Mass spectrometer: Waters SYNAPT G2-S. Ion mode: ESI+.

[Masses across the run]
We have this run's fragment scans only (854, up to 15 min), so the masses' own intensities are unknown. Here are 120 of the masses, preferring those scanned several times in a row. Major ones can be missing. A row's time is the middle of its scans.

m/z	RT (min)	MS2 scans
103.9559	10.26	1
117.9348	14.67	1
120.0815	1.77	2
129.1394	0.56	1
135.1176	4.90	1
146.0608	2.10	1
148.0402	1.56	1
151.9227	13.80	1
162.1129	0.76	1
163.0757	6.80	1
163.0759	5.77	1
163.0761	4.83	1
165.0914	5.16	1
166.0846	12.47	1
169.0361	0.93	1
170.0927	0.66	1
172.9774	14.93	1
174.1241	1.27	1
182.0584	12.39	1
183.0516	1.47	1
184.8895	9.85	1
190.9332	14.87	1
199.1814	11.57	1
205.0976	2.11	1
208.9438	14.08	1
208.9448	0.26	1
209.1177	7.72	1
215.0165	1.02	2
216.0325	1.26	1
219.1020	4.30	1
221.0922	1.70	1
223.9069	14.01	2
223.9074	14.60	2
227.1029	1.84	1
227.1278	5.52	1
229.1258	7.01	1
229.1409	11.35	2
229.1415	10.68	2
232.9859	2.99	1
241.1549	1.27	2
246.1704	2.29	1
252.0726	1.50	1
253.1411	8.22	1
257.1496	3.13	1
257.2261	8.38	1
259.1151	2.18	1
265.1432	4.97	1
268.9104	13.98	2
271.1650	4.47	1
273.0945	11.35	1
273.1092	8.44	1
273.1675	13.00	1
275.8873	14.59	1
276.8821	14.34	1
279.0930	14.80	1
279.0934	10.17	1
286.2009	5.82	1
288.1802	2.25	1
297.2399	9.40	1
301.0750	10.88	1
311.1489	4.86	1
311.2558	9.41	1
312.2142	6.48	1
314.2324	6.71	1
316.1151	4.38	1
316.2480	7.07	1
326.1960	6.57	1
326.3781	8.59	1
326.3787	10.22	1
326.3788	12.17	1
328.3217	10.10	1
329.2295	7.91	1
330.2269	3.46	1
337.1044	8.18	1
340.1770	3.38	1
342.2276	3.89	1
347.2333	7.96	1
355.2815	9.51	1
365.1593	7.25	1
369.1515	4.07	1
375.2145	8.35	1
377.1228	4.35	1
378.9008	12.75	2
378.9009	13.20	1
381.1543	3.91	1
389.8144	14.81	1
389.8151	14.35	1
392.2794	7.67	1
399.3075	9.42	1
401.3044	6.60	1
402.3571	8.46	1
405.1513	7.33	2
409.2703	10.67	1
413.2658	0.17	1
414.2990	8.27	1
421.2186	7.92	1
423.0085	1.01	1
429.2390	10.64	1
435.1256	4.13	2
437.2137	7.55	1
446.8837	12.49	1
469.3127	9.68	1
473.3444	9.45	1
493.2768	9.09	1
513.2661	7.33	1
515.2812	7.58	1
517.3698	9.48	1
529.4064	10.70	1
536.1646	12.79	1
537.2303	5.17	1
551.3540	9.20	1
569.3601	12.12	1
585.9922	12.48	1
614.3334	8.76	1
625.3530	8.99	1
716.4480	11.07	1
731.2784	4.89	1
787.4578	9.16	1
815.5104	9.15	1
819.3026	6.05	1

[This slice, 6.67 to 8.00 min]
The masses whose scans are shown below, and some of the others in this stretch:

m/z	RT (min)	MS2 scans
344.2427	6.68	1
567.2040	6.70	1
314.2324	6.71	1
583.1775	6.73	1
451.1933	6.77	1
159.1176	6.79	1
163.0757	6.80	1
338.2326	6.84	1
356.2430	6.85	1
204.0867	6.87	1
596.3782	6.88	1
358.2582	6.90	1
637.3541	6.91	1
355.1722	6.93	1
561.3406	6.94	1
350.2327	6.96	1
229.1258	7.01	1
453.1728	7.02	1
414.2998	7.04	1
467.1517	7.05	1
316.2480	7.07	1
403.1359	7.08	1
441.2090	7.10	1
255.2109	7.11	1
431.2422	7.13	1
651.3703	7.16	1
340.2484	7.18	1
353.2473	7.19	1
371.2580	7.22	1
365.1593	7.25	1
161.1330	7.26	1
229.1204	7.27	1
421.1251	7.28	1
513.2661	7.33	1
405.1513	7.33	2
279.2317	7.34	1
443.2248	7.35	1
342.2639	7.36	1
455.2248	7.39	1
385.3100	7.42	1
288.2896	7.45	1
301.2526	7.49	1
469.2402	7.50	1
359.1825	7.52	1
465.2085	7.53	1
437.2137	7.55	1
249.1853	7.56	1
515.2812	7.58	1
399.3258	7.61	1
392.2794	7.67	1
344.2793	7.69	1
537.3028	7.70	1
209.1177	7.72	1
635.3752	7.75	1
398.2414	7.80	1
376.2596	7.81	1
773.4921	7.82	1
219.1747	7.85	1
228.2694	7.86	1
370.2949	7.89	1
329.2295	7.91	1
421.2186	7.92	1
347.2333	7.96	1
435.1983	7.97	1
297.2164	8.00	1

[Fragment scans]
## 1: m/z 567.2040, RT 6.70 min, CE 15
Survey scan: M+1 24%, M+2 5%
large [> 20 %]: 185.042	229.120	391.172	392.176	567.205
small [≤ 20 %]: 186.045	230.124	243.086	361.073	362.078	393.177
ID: Assigned ions: 361.073 C12H18NaO11+, 229.120 C13H18NaO2+, 185.042 C6H10NaO5+. Likely formula C25H36O13 ([M+Na]+, ion C25H36NaO13+). Confidence 0.99.

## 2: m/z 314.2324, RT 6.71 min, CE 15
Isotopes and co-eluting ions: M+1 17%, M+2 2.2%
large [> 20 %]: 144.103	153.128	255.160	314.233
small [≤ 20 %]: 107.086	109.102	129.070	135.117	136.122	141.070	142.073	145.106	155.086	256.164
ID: Ion formula C17H32NO4+; adduct and structure open. Confidence 1.00.

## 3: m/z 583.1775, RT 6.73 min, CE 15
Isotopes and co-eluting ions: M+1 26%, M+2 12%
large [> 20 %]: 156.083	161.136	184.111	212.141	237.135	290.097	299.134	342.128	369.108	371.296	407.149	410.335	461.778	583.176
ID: Comes out with scan 1, and the two masses fit one molecule, C25H36O13, as [M+Na]+ there and [M+K]+ here. That would make the ion C25H36KO13+.

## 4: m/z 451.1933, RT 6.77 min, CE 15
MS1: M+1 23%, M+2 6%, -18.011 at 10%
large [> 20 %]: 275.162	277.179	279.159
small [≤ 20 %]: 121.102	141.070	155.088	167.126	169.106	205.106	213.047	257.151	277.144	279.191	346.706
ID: Losses from the precursor: C6H8O6 to 275.162. Low-mass fragments fit 141.070 C11H9+, 121.102 C9H13+.

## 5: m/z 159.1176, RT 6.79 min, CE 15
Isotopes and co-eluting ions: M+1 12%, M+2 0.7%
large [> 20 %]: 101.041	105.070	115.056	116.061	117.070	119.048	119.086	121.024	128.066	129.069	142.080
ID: Losses from the precursor: C3H6 to 117.070. Ion formula C12H15+; adduct and structure open. A better scan would help confirm this. Some main peaks are unassigned, so the spectrum may be mixed.

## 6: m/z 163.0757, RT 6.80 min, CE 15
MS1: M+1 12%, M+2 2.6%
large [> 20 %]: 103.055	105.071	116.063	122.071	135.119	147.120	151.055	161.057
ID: Losses from the precursor: C2H4O2 to 103.055. Assigned ions: 105.071 C8H9+, 103.055 C8H7+. Best ion formula, uncertain: C10H11O2+.

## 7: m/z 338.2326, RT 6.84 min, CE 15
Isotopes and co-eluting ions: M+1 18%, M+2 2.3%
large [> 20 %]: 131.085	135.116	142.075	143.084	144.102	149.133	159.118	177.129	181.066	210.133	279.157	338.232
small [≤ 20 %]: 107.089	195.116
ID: Assigned product ions: 181.066 C13H9O+, 177.129 C12H17O+, 159.118 C12H15+, 144.102 C7H14NO2+, 135.116 C10H15+, 131.085 C10H11+. Best ion formula, uncertain: C19H32NO4+. Confidence 0.79.

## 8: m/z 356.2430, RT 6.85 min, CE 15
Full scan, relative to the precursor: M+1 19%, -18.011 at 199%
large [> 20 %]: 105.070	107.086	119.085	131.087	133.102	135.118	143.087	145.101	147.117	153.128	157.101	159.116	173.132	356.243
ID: Likely formula C19H33NO5 ([M+H]+, ion C19H34NO5+). Confidence 0.79.

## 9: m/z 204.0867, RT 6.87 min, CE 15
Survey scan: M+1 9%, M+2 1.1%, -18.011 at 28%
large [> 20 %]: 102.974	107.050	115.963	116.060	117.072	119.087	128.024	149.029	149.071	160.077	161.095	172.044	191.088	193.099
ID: Best ion formula, uncertain: C8H14NO5+. A better scan would help confirm this. Some main peaks are unassigned, so the spectrum may be mixed.

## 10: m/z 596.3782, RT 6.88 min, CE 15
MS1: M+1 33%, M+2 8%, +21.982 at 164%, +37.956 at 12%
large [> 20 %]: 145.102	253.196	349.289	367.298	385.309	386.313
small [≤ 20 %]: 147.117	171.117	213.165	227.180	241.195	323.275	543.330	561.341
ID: Losses from the precursor: H2O + NH3 to 561.341. Tentatively CC(=O)NC1C(OC2CC3C4CCC(C(C)CCC(=O)O)C4(C)CCC3C3(C)CCC(O)CC23)OC(CO)C(O)C1O or a related isomer (C32H53NO9, [M+H]+). A better scan would help confirm this. Confidence 0.52.
Possible structures for C32H53NO9 [M+H]+ (probability):
  CC(=O)NC1C(OC2CC3C4CCC(C(C)CCC(=O)O)C4(C)CCC3C3(C)CCC(O)CC23)OC(CO)C(O)C1O: 10%
  CC(=O)NC1C(OC2CCC3(C)C(C2)CC(O)C2C3CCC3(C)C(C(C)CCC(=O)O)CCC23)OC(CO)C(O)C1O: 7%
  CC(=O)NC1C(OC2CC3CC(O)CCC3(C)C3CCC4(C)C(C(C)CCC(=O)O)CCC4C23)OC(CO)C(O)C1O: 5%
  CC(=O)NC1C(OC2CCC3(C)C(CCC4C3CC(O)C3(C)C(C(C)CCC(=O)O)CCC43)C2)OC(CO)C(O)C1O: 5%
  CC(=O)NC1C(OC2CCC3(C)C(C2)C(O)CC2C4CCC(C(C)CCC(=O)O)C4(C)CCC23)OC(CO)C(O)C1O: 3%
  none of these: 70%

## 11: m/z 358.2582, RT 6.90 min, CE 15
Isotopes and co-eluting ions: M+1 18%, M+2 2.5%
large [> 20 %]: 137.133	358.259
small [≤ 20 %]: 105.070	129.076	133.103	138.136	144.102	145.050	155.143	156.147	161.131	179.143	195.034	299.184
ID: Losses from the precursor: C3H9N to 299.184. Likely formula C19H35NO5 ([M+H]+, ion C19H36NO5+). Confidence 0.85.

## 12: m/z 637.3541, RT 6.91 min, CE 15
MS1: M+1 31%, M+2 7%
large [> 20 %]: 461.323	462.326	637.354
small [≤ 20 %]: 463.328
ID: Losses from the precursor: C6H8O6 to 461.323. Best ion formula, uncertain: C32H54NaO11+. A better scan would help confirm this. Confidence 0.79.

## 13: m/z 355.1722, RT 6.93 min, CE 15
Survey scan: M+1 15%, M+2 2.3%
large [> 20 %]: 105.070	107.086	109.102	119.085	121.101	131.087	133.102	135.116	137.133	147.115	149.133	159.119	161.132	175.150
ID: Likely formula C16H28O7 ([M+Na]+, ion C16H28NaO7+). A better scan would help confirm this. Confidence 0.80.
Possible structures for C16H28O7 [M+Na]+ (probability):
  CC1CCC(C(C)C)C(OC2OC(C(=O)O)C(O)C(O)C2O)C1: 23%
  none of these: 77%

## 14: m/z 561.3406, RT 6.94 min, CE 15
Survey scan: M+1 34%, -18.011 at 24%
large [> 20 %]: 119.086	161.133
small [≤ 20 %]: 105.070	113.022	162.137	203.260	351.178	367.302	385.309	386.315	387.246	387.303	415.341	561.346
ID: Low-mass fragments fit 161.133 C12H17+, 119.086 C9H11+, 105.070 C8H9+.

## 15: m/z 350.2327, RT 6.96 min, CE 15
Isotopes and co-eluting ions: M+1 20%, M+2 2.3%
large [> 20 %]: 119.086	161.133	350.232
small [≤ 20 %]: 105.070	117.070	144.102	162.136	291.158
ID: Fragment formulas: 291.158 C17H23O4+, 161.133 C12H17+, 119.086 C9H11+, 105.070 C8H9+. Ion formula C20H32NO4+; adduct and structure open. Confidence 0.99.

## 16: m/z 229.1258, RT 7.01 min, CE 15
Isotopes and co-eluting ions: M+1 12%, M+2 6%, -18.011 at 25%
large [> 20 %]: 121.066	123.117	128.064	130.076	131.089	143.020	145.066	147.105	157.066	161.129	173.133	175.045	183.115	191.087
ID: Low-mass fragments fit 123.117 C9H15+.

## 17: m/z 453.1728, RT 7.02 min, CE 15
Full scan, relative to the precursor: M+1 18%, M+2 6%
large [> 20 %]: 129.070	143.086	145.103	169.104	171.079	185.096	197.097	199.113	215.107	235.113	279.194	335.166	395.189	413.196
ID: Losses from the precursor: C12H20O10 to 129.070. Best ion formula, uncertain: C20H30NaO10+. A better scan would help confirm this. Confidence 0.70.

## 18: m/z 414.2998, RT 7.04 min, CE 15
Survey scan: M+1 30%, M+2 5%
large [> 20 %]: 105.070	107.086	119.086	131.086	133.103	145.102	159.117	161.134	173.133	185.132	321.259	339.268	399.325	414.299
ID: Losses from the precursor: C2H5NO2 to 339.268. Fragments: 321.259 C24H33+, 145.102 C11H13+, 133.103 C10H13+. Ion formula C26H40NO3+; adduct and structure open. Confidence 1.00.

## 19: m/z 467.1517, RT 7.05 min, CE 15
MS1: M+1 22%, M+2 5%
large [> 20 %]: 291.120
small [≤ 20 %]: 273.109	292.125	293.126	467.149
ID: Losses from the precursor: C6H8O6 to 291.120. Best ion formula, uncertain: C20H28NaO11+. Confidence 0.63.

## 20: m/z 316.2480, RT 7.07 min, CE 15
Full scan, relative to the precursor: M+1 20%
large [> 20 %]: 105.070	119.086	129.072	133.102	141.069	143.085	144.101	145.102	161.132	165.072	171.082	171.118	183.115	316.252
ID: Best ion formula, uncertain: C17H34NO4+. A better scan would help confirm this. Some main peaks are unassigned, so the spectrum may be mixed.

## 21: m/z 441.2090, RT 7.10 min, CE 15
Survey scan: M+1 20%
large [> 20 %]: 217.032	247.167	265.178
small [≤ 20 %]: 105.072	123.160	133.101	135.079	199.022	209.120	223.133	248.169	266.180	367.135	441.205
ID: Losses from the precursor: C6H8O6 to 265.178. Likely formula C20H34O9 ([M+Na]+, ion C20H34NaO9+). A better scan would help confirm this. Confidence 0.90.

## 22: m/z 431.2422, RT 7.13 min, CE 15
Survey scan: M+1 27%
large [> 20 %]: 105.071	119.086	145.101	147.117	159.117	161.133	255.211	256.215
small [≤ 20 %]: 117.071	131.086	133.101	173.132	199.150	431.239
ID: Losses from the precursor: C6H8O6 to 255.211. [M+H-2H2O]+ of C25H38O8; probably Androsterone glucuronide, CC12CCC3C(CCC4CC(OC5OC(C(=O)O)C(O)C(O)C5O)CCC43C)C1CCC2=O or a near isomer. Confidence 0.80.

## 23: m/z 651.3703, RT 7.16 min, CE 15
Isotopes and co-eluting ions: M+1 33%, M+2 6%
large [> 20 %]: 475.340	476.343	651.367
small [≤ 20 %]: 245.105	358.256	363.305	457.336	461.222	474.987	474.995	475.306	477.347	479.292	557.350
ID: Losses from the precursor: C6H8O6 to 475.340. Best ion formula, uncertain: C33H56NaO11+. Confidence 0.57.

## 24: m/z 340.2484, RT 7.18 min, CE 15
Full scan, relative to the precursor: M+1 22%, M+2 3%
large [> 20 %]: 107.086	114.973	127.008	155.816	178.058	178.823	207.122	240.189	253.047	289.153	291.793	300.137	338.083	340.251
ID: Best ion formula, uncertain: C19H34NO4+. A better scan would help confirm this. Some main peaks are unassigned, so the spectrum may be mixed.

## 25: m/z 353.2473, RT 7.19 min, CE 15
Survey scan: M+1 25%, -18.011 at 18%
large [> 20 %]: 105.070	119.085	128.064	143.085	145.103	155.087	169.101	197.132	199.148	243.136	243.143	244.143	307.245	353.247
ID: Peaks explained: 307.245 C23H31+, 243.136 C16H19O2+, 199.148 C15H19+, 197.132 C15H17+, 169.101 C13H13+, 143.085 C11H11+. Best ion formula, uncertain: C24H33O2+. Confidence 0.87.

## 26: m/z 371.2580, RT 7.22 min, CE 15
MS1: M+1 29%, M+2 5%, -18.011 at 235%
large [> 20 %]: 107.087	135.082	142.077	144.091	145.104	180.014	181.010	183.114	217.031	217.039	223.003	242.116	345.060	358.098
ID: No annotation.

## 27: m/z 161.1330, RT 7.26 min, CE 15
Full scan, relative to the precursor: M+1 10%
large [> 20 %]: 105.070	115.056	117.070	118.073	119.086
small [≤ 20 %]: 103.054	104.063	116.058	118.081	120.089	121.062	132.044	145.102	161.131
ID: Fragment formulas: 119.086 C9H11+, 117.070 C9H9+, 105.070 C8H9+, 103.054 C8H7+. Ion formula C12H17+; adduct and structure open. Confidence 1.00.

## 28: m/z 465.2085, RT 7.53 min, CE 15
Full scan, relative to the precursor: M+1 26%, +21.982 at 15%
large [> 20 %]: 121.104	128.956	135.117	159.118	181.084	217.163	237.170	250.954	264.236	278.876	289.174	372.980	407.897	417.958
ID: Losses from the precursor: C6H8O6 to 289.174. Low-mass fragments fit 159.118 C12H15+, 135.117 C10H15+.

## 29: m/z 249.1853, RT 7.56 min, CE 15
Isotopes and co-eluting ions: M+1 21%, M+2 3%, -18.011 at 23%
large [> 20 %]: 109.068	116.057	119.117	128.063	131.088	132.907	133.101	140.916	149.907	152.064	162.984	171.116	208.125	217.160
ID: Losses from the precursor: CH4O to 217.160. Low-mass fragments fit 133.101 C10H13+.

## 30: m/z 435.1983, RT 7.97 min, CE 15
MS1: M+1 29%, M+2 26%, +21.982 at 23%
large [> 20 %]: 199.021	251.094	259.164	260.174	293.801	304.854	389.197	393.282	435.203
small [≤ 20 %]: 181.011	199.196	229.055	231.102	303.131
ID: Assigned product ions: 389.197 C20H30NaO6+, 231.102 C14H15O3+, 199.021 C6H8NaO6+, 181.011 C6H6NaO5+. Best ion formula, uncertain: C21H32NaO8+. Some main peaks are unassigned, so the spectrum may be mixed.

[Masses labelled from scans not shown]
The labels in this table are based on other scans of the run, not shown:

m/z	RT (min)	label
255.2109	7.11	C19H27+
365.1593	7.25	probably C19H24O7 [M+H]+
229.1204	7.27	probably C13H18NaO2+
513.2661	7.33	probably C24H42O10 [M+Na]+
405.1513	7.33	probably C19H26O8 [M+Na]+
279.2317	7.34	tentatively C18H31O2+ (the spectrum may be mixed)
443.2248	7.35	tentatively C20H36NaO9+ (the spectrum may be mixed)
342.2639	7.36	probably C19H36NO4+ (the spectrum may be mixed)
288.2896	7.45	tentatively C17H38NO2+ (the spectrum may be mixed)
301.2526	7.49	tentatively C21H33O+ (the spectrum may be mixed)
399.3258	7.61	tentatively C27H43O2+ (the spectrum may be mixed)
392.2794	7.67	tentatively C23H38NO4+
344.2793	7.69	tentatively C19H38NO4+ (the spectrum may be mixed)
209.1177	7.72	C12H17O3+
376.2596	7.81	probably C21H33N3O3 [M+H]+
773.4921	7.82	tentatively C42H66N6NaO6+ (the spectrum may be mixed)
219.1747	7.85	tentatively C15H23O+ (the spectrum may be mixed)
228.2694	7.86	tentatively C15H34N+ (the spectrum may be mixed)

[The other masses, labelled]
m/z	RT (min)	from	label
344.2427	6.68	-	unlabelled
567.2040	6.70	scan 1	probably C25H36O13 [M+Na]+
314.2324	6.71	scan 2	C17H32NO4+
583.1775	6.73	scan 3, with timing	probably [M+K]+ of the molecule that gives 567.2040 (C25H36O13)
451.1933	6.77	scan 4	unlabelled
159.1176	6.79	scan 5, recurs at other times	probably C12H15+ (the spectrum may be mixed) (perhaps background, or a peak's tail)
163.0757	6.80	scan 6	tentatively C10H11O2+
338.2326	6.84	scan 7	tentatively C19H32NO4+
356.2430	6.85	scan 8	probably C19H33NO5 [M+H]+
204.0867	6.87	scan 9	tentatively C8H14NO5+ (the spectrum may be mixed)
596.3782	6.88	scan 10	tentatively CC(=O)NC1C(OC2CC3C4CCC(C(C)CCC(=O)O)C4(C)CCC3C3(C)CCC(O)CC23)OC(CO)C(O)C1O or an isomer, C32H53NO9 [M+H]+
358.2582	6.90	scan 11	probably C19H35NO5 [M+H]+
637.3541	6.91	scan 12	tentatively C32H54NaO11+
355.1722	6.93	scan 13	probably C16H28O7 [M+Na]+
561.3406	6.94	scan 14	unlabelled
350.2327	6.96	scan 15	C20H32NO4+
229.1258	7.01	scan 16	unlabelled
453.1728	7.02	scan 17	tentatively C20H30NaO10+
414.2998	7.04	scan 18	C26H40NO3+
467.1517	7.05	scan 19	tentatively C20H28NaO11+
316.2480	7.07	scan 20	tentatively C17H34NO4+ (the spectrum may be mixed)
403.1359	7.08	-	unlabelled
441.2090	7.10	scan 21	probably C20H34O9 [M+Na]+
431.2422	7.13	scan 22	likely Androsterone glucuronide or an isomer, C25H38O8 [M+H-2H2O]+
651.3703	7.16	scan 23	tentatively C33H56NaO11+
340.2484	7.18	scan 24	tentatively C19H34NO4+ (the spectrum may be mixed)
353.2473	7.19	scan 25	tentatively C24H33O2+
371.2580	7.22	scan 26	unlabelled
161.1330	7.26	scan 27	C12H17+
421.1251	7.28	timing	probably [M+K]+ of the molecule that gives 405.1513 (C19H26O8)
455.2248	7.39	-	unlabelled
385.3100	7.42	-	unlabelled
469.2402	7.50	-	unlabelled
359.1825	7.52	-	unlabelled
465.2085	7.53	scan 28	unlabelled
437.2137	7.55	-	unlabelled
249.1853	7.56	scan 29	unlabelled
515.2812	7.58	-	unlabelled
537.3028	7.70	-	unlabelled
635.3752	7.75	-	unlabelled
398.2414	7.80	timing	probably [M+Na]+ of the molecule that gives 376.2596 (C21H33N3O3)
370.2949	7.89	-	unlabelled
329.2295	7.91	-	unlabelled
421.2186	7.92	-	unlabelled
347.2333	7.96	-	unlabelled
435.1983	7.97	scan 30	tentatively C21H32NaO8+ (the spectrum may be mixed)
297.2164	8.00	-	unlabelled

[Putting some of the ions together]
- At 6.70 min, 2 masses probably come from one molecule, C25H36O13: 567.2040 [M+Na]+ and 583.1775 [M+K]+.
- At 7.33 min, 2 masses probably come from one molecule, C19H26O8: 405.1513 [M+Na]+ and 421.1251 [M+K]+.
- At 7.81 min, 2 masses probably come from one molecule, C21H33N3O3: 376.2596 [M+H]+ and 398.2414 [M+Na]+.